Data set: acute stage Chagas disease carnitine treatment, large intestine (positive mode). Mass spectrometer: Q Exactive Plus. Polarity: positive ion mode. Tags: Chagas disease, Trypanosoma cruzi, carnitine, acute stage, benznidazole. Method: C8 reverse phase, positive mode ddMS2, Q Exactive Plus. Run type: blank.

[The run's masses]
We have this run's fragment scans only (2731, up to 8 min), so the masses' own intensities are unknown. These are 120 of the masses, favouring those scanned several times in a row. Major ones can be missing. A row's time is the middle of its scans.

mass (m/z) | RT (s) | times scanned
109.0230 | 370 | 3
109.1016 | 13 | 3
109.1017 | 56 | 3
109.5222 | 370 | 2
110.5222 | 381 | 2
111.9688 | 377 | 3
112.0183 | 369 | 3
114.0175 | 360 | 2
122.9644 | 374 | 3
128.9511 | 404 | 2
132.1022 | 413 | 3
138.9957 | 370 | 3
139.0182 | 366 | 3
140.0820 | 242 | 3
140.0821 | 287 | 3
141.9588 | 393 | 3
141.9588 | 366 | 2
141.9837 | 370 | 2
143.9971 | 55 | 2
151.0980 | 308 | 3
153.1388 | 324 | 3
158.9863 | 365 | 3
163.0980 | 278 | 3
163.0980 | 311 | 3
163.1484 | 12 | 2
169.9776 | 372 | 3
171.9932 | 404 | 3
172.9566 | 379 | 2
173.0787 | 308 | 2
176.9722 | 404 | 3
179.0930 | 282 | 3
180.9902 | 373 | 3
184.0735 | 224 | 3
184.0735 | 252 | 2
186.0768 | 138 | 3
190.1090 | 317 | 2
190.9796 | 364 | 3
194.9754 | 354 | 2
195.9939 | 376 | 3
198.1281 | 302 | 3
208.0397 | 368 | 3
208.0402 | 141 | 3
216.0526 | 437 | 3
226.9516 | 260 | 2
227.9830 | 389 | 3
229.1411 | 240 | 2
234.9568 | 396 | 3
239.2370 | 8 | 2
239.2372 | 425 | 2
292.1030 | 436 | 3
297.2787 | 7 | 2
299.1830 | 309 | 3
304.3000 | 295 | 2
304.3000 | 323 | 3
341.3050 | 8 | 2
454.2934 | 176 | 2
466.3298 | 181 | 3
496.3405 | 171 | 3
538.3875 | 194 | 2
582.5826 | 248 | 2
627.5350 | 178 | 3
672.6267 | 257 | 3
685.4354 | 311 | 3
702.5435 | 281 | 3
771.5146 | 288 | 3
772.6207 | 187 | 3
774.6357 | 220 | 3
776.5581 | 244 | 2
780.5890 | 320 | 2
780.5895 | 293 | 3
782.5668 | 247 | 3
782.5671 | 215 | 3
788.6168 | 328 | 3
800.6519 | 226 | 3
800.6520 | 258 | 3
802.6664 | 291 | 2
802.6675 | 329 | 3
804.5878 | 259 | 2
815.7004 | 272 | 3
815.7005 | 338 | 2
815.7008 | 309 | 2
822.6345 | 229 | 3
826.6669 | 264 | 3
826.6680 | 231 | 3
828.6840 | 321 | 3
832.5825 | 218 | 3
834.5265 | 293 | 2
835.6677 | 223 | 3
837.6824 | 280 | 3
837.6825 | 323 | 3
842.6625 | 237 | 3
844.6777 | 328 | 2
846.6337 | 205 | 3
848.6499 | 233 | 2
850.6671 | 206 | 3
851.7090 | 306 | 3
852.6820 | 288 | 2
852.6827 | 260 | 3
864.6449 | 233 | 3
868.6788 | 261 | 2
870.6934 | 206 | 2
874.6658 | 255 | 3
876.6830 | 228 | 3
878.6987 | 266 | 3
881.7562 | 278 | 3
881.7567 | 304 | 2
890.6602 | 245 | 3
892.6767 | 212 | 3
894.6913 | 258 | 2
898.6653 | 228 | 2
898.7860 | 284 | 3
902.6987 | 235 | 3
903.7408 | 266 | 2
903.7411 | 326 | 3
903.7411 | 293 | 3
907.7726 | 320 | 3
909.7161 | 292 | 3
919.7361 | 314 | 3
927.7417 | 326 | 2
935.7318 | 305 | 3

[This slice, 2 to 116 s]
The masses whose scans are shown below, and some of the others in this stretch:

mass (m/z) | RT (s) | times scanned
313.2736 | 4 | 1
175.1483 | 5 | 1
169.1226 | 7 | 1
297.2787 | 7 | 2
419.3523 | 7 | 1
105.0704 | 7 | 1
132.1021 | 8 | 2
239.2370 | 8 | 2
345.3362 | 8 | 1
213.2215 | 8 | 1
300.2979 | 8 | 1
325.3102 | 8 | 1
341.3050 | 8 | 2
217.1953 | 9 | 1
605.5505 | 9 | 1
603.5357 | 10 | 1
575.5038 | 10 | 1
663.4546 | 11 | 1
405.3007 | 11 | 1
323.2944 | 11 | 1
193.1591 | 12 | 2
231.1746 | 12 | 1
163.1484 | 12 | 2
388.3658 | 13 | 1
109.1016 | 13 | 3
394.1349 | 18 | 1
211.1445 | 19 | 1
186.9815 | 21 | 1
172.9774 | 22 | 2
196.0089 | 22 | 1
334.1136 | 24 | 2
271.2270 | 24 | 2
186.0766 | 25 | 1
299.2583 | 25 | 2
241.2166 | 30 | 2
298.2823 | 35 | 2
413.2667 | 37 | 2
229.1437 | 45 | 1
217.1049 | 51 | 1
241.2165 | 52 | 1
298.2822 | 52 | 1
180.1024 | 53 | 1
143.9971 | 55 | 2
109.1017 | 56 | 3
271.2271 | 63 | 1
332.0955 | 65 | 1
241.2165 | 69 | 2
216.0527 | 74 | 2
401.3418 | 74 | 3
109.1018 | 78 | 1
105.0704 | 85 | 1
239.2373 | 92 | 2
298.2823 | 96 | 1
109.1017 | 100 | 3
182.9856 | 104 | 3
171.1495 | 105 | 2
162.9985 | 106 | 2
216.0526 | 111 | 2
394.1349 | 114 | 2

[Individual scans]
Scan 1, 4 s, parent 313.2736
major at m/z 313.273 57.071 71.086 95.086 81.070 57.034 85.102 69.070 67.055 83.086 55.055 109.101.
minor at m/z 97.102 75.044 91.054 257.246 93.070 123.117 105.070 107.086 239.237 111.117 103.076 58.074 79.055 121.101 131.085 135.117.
Lipid MG 16:0 (C19H38O4, [M+H-H2O]+); chains and positions are not fixed. Confidence 0.90.
Peaks: 55.055: C4H7+; 57.034: C3H5O+; 57.071: C4H9+; 67.055: C5H7+; 69.070: C5H9+; 71.086: C5H11+; 75.044: C3H7O2+; 79.055: C6H7+; 81.070: C6H9+; 83.086: C6H11+; 85.102: C6H13+; 91.054: C7H7+; 93.070: C7H9+; 95.086: C7H11+; 97.102: C7H13+; 103.076: C5H11O2+; 105.070: C8H9+; 107.086: C8H11+; 109.101: C8H13+; 111.117: C8H15+; 123.117: C9H15+; 131.085: C10H11+; 135.117: C10H15+; 239.237: C16H31O+ (C3H6O2 lost); 313.273: precursor

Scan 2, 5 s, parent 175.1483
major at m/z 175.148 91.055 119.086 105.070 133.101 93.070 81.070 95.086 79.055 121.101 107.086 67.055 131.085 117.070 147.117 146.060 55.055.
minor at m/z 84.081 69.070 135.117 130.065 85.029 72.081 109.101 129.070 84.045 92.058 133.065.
Level 4: C13H19+.
Peaks: 55.055: C4H7+; 67.055: C5H7+; 69.070: C5H9+; 79.055: C6H7+ (C7H12 lost); 81.070: C6H9+ (C7H10 lost); 91.055: C7H7+ (C6H12 lost); 93.070: C7H9+ (C6H10 lost); 95.086: C7H11+ (C6H8 lost); 105.070: C8H9+ (C5H10 lost); 107.086: C8H11+ (C5H8 lost); 109.101: C8H13+ (C5H6 lost); 117.070: C9H9+ (C4H10 lost); 119.086: C9H11+ (C4H8 lost); 131.085: C10H11+ (C3H8 lost); 133.101: C10H13+ (C3H6 lost); 135.117: C10H15+ (C3H4 lost); 147.117: C11H15+ (C2H4 lost); 175.148: precursor

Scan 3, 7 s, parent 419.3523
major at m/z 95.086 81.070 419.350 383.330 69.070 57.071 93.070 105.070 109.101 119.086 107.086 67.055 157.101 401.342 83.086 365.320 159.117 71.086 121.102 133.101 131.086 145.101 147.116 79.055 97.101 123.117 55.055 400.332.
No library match. No formula scored well. Mass differences fit H2O to 401.342. By mass alone: 159.117 C12H15+, 157.101 C12H13+, 133.101 C10H13+, 131.086 C10H11+, 123.117 C9H15+, 119.086 C9H11+, 109.101 C8H13+, 107.086 C8H11+, 105.070 C8H9+, 97.101 C7H13+, 95.086 C7H11+, 93.070 C7H9+, 83.086 C6H11+, 81.070 C6H9+, 79.055 C6H7+, 71.086 C5H11+, 69.070 C5H9+, 67.055 C5H7+, 57.071 C4H9+, 55.055 C4H7+.

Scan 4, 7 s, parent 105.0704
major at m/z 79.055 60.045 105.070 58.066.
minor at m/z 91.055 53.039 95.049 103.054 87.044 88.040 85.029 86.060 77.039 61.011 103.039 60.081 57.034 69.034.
The ion is C8H9+. May be an in-source fragment. Confidence 0.92.
Peaks: 53.039: C4H5+ (C4H4 lost); 79.055: C6H7+ (C2H2 lost); 91.055: C7H7+ (CH2 lost); 105.070: precursor

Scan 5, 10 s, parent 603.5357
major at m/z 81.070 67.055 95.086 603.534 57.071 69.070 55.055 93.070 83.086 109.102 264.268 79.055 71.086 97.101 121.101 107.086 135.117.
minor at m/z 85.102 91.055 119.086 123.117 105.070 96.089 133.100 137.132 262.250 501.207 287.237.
C39H71O4+; most likely C39H72O5 as [M+H-H2O]+. No structure assigned. Confidence 0.90.
Peaks: 55.055: C4H7+; 57.071: C4H9+; 67.055: C5H7+; 69.070: C5H9+; 71.086: C5H11+; 79.055: C6H7+; 81.070: C6H9+; 83.086: C6H11+; 85.102: C6H13+; 91.055: C7H7+; 93.070: C7H9+; 95.086: C7H11+; 97.101: C7H13+; 105.070: C8H9+; 107.086: C8H11+; 109.102: C8H13+; 119.086: C9H11+; 123.117: C9H15+; 135.117: C10H15+; 137.132: C10H17+; 287.237: C20H31O+; 603.534: precursor

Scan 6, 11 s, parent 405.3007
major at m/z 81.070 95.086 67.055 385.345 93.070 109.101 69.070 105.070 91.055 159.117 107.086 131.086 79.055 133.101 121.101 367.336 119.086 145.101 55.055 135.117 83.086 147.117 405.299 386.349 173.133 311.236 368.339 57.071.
The ion is C25H41O4+. Confidence 0.92.
Peaks: 55.055: C4H7+; 57.071: C4H9+; 67.055: C5H7+; 69.070: C5H9+; 79.055: C6H7+; 81.070: C6H9+; 83.086: C6H11+; 91.055: C7H7+; 93.070: C7H9+; 95.086: C7H11+; 105.070: C8H9+; 107.086: C8H11+; 109.101: C8H13+; 119.086: C9H11+; 131.086: C10H11+; 133.101: C10H13+; 135.117: C10H15+; 145.101: C11H13+; 147.117: C11H15+; 159.117: C12H15+; 173.133: C13H17+; 405.299: precursor

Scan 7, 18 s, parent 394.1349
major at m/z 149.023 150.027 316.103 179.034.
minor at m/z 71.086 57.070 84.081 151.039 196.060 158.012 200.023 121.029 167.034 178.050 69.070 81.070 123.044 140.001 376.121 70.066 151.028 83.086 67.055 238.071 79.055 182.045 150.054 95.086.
C15H24NO11+; most likely C15H23NO11 as [M+H]+. No structure assigned. Confidence 0.82.
Peaks: 57.070: C4H9+; 69.070: C5H9+; 71.086: C5H11+; 81.070: C6H9+; 84.081: C5H10N+; 121.029: C7H5O2+; 123.044: C7H7O2+; 149.023: C8H5O3+; 151.039: C8H7O3+; 167.034: C8H7O4+; 178.050: C9H8NO3+; 179.034: C9H7O4+; 196.060: C9H10NO4+; 316.103: C13H18NO8+ (C2H6O3 lost)
Candidates for C15H23NO11 [M+H]+, with the chance of each: CC(=O)NC1C(O)CC(O)(C(=O)O)OC1C(OC(C)=O)C(O)COC(C)=O, p=0.10; CC(=O)NC(C(O)CC(=O)C(=O)O)C(O)C(OC(C)=O)C(O)COC(C)=O, p=0.04; CC(=O)NC1C(O)CC(O)(C(=O)O)OC1C(O)C(COC(C)=O)OC(C)=O, p=0.04; something else, p=0.82

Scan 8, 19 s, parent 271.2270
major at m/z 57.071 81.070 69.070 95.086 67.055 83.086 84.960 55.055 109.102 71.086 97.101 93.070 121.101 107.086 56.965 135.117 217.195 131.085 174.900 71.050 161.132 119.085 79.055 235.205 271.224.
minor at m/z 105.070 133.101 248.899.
Ion formula probably C16H31O3+. Confidence 0.50.
Peaks: 55.055: C4H7+; 57.071: C4H9+; 67.055: C5H7+; 69.070: C5H9+; 71.050: C4H7O+; 71.086: C5H11+; 79.055: C6H7+; 81.070: C6H9+; 83.086: C6H11+; 93.070: C7H9+; 95.086: C7H11+; 97.101: C7H13+; 105.070: C8H9+; 107.086: C8H11+; 109.102: C8H13+; 119.085: C9H11+; 131.085: C10H11+; 133.101: C10H13+; 135.117: C10H15+; 217.195: C16H25+ (3 H2O lost); 271.224: precursor

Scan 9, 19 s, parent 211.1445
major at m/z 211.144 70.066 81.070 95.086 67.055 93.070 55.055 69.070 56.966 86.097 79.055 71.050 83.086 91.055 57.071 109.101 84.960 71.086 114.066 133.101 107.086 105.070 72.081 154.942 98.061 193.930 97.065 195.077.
The ion is C11H19N2O2+. Confidence 0.99.
Peaks: 55.055: C4H7+; 57.071: C4H9+; 67.055: C5H7+; 69.070: C5H9+; 70.066: C4H8N+; 71.050: C4H7O+; 71.086: C5H11+; 72.081: C4H10N+; 79.055: C6H7+; 81.070: C6H9+; 83.086: C6H11+; 86.097: C5H12N+; 91.055: C7H7+; 93.070: C7H9+; 95.086: C7H11+; 97.065: C6H9O+; 98.061: C5H8NO+; 105.070: C8H9+; 107.086: C8H11+; 109.101: C8H13+; 133.101: C10H13+ (CH6N2O2 lost); 211.144: precursor

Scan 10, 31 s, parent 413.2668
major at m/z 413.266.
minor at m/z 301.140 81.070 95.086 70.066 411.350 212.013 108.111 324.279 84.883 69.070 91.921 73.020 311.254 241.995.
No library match. No formula scored well. By mass alone: 95.086 C7H11+, 81.070 C6H9+, 70.066 C4H8N+, 69.070 C5H9+.

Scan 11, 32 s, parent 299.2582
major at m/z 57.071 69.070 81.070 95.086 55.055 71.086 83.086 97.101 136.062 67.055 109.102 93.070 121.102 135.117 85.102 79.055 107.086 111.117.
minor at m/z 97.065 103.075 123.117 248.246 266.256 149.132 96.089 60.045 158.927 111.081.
The ion is C18H35O3+. Confidence 0.99.
Peaks: 55.055: C4H7+; 57.071: C4H9+; 67.055: C5H7+; 69.070: C5H9+; 71.086: C5H11+; 79.055: C6H7+; 81.070: C6H9+; 83.086: C6H11+; 85.102: C6H13+; 93.070: C7H9+; 95.086: C7H11+; 97.065: C6H9O+; 97.101: C7H13+; 103.075: C5H11O2+; 107.086: C8H11+; 109.102: C8H13+; 111.081: C7H11O+; 111.117: C8H15+; 123.117: C9H15+; 135.117: C10H15+; 149.132: C11H17+

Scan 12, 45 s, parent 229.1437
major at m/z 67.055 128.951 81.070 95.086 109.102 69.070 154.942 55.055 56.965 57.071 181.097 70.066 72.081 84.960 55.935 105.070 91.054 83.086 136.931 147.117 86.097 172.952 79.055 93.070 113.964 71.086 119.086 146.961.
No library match. No formula scored well. Mass differences fit C6H10O4 to 83.086. By mass alone: 109.102 C8H13+, 95.086 C7H11+, 93.070 C7H9+, 86.097 C5H12N+, 83.086 C6H11+, 81.070 C6H9+, 79.055 C6H7+, 72.081 C4H10N+, 71.086 C5H11+, 69.070 C5H9+, 67.055 C5H7+.

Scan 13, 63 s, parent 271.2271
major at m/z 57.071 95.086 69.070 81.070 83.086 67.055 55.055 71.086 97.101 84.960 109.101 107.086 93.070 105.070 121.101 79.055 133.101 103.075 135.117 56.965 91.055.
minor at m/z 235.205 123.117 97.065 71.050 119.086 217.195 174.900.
The ion is C16H31O3+. Confidence 0.99.
Peaks: 55.055: C4H7+; 57.071: C4H9+; 67.055: C5H7+; 69.070: C5H9+; 71.050: C4H7O+; 71.086: C5H11+; 79.055: C6H7+; 81.070: C6H9+; 83.086: C6H11+; 91.055: C7H7+; 93.070: C7H9+; 95.086: C7H11+; 97.065: C6H9O+; 97.101: C7H13+; 103.075: C5H11O2+; 105.070: C8H9+; 107.086: C8H11+; 109.101: C8H13+; 119.086: C9H11+; 123.117: C9H15+; 133.101: C10H13+; 135.117: C10H15+; 217.195: C16H25+ (3 H2O lost); 235.205: C16H27O+ (2 H2O lost)

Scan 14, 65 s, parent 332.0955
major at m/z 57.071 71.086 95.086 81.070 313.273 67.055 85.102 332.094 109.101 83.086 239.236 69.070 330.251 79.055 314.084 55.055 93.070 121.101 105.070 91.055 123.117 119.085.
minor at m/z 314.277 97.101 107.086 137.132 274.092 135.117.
Tentatively N-acetylneuraminate, CC(=O)NC1C(O)CC(O)(C(=O)O)OC1C(O)C(O)CO or a related isomer (C11H19NO9, [M+Na]+). This ion alone may not settle the call. Confidence 0.58.
Peaks: 55.055: C4H7+; 57.071: C4H9+; 67.055: C5H7+; 69.070: C5H9+; 71.086: C5H11+; 79.055: C6H7+; 81.070: C6H9+; 83.086: C6H11+; 85.102: C6H13+; 91.055: C7H7+; 93.070: C7H9+; 95.086: C7H11+; 97.101: C7H13+; 105.070: C8H9+; 107.086: C8H11+; 109.101: C8H13+; 119.085: C9H11+; 123.117: C9H15+; 274.092: C11H16NO7+; 332.094: precursor

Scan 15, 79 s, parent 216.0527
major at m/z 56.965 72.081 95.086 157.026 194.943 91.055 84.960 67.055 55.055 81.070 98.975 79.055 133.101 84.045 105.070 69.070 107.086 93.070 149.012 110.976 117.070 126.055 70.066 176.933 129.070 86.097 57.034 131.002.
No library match. No formula scored well. By mass alone: 126.055 C6H8NO2+, 84.045 C4H6NO+, 81.070 C6H9+, 79.055 C6H7+, 72.081 C4H10N+, 70.066 C4H8N+, 69.070 C5H9+, 67.055 C5H7+.

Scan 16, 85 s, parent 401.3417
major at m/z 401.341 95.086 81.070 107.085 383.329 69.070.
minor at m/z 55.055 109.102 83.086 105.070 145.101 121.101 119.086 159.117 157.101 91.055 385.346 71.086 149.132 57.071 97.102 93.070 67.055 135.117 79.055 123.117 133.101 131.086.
C27H44O2, [M+H]+: 7-Oxocholesterol or an isomer (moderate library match). CC(C)CCCC(C)C1CCC2C3C(=O)C=C4CC(O)CCC4(C)C3CCC12C.
Peaks: 55.055: C4H7+; 57.071: C4H9+; 67.055: C5H7+; 69.070: C5H9+; 71.086: C5H11+; 79.055: C6H7+; 81.070: C6H9+; 83.086: C6H11+; 91.055: C7H7+; 93.070: C7H9+; 95.086: C7H11+; 97.102: C7H13+; 105.070: C8H9+; 107.085: C8H11+; 109.102: C8H13+; 119.086: C9H11+; 123.117: C9H15+; 131.086: C10H11+; 133.101: C10H13+; 135.117: C10H15+; 145.101: C11H13+; 149.132: C11H17+; 157.101: C12H13+; 159.117: C12H15+; 401.341: precursor

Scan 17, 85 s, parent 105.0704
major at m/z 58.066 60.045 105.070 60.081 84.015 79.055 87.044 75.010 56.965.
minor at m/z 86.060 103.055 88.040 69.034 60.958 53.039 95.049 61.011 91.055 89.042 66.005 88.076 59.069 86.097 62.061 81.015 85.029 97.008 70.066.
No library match. No formula scored well. By mass alone: 103.055 C8H7+, 79.055 C6H7+.

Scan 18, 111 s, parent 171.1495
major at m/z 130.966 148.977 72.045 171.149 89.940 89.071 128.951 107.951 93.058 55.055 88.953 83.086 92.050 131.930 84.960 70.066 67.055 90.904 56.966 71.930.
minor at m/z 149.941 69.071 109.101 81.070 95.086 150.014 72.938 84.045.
Ion formula probably C9H19N2O+. This scan alone may not settle the call.

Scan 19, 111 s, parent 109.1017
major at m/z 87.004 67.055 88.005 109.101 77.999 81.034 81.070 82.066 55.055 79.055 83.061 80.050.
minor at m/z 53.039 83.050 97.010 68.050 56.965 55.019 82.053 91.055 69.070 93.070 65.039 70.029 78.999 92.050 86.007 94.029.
The ion is C8H13+. May be an in-source fragment. Some main peaks are unassigned, so the spectrum may be mixed.

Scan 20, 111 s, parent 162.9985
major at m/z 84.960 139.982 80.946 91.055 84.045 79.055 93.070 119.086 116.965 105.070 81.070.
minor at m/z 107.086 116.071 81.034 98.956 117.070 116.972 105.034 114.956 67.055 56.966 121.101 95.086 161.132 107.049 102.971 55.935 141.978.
Likely inorganic or metal-containing ion. Confidence 0.80.

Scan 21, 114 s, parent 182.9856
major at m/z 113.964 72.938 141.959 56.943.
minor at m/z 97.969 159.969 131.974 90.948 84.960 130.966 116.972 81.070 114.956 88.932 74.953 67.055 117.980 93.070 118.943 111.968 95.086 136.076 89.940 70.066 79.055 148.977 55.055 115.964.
Likely inorganic or metal-containing ion. Confidence 0.80.

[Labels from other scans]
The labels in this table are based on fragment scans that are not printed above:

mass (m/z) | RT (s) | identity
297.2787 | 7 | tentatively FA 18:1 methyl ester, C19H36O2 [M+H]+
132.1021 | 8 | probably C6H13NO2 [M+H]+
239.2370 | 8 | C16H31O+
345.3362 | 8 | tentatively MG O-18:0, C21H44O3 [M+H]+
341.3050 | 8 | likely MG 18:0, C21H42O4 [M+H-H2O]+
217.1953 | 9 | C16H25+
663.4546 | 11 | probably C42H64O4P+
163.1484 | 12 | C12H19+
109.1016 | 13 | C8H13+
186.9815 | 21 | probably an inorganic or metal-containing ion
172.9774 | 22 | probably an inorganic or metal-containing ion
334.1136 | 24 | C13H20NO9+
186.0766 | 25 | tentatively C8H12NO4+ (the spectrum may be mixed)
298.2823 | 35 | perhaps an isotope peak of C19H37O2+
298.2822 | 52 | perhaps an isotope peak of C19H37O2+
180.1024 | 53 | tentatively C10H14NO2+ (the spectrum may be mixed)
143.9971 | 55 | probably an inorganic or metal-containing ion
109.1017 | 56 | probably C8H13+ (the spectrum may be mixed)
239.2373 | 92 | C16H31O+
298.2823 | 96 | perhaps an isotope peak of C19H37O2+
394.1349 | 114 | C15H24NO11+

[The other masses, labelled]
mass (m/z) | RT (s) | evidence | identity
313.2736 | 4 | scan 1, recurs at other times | MG 16:0, C19H38O4 [M+H-H2O]+ (perhaps background, or a peak's tail)
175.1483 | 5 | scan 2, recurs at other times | C13H19+ (perhaps background, or a peak's tail)
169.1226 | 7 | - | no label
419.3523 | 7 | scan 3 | no label
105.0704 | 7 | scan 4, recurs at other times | probably C8H9+ (perhaps background, or a peak's tail)
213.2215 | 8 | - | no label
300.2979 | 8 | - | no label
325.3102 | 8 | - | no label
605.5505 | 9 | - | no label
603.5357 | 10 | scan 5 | probably C39H72O5 [M+H-H2O]+
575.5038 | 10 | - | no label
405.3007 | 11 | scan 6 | C25H41O4+
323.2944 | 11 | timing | probably [M+H-2H2O]+ of the molecule that gives 341.3050 (likely MG 18:0)
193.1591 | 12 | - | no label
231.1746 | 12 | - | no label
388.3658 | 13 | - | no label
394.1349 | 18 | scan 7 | probably C15H23NO11 [M+H]+
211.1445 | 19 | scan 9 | C11H19N2O2+
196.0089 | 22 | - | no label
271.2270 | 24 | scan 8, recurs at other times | tentatively C16H31O3+ (perhaps background, or a peak's tail)
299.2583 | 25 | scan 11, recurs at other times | C18H35O3+ (perhaps background, or a peak's tail)
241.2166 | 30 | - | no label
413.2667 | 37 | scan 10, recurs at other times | no label (perhaps background, or a peak's tail)
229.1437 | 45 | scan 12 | no label
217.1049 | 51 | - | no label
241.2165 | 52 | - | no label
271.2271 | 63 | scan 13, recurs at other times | C16H31O3+ (perhaps background, or a peak's tail)
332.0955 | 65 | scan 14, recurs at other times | tentatively N-acetylneuraminate or an isomer, C11H19NO9 [M+Na]+ (perhaps background, or a peak's tail)
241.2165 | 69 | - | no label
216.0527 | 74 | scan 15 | no label
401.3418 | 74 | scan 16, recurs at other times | tentatively 7-Oxocholesterol or an isomer, C27H44O2 [M+H]+ (perhaps background, or a peak's tail)
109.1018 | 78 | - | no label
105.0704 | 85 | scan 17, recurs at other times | no label (perhaps background, or a peak's tail)
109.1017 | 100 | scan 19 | probably C8H13+ (the spectrum may be mixed)
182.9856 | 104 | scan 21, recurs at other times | probably an inorganic or metal-containing ion (perhaps background, or a peak's tail)
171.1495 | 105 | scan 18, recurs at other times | tentatively C9H19N2O+ (perhaps background, or a peak's tail)
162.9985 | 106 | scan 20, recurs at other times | probably an inorganic or metal-containing ion (perhaps background, or a peak's tail)
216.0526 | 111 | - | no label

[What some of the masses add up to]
- At 8 s, 2 masses probably come from one molecule, likely MG 18:0 (C21H42O4): 341.3050 [M+H-H2O]+ and 323.2944 [M+H-2H2O]+.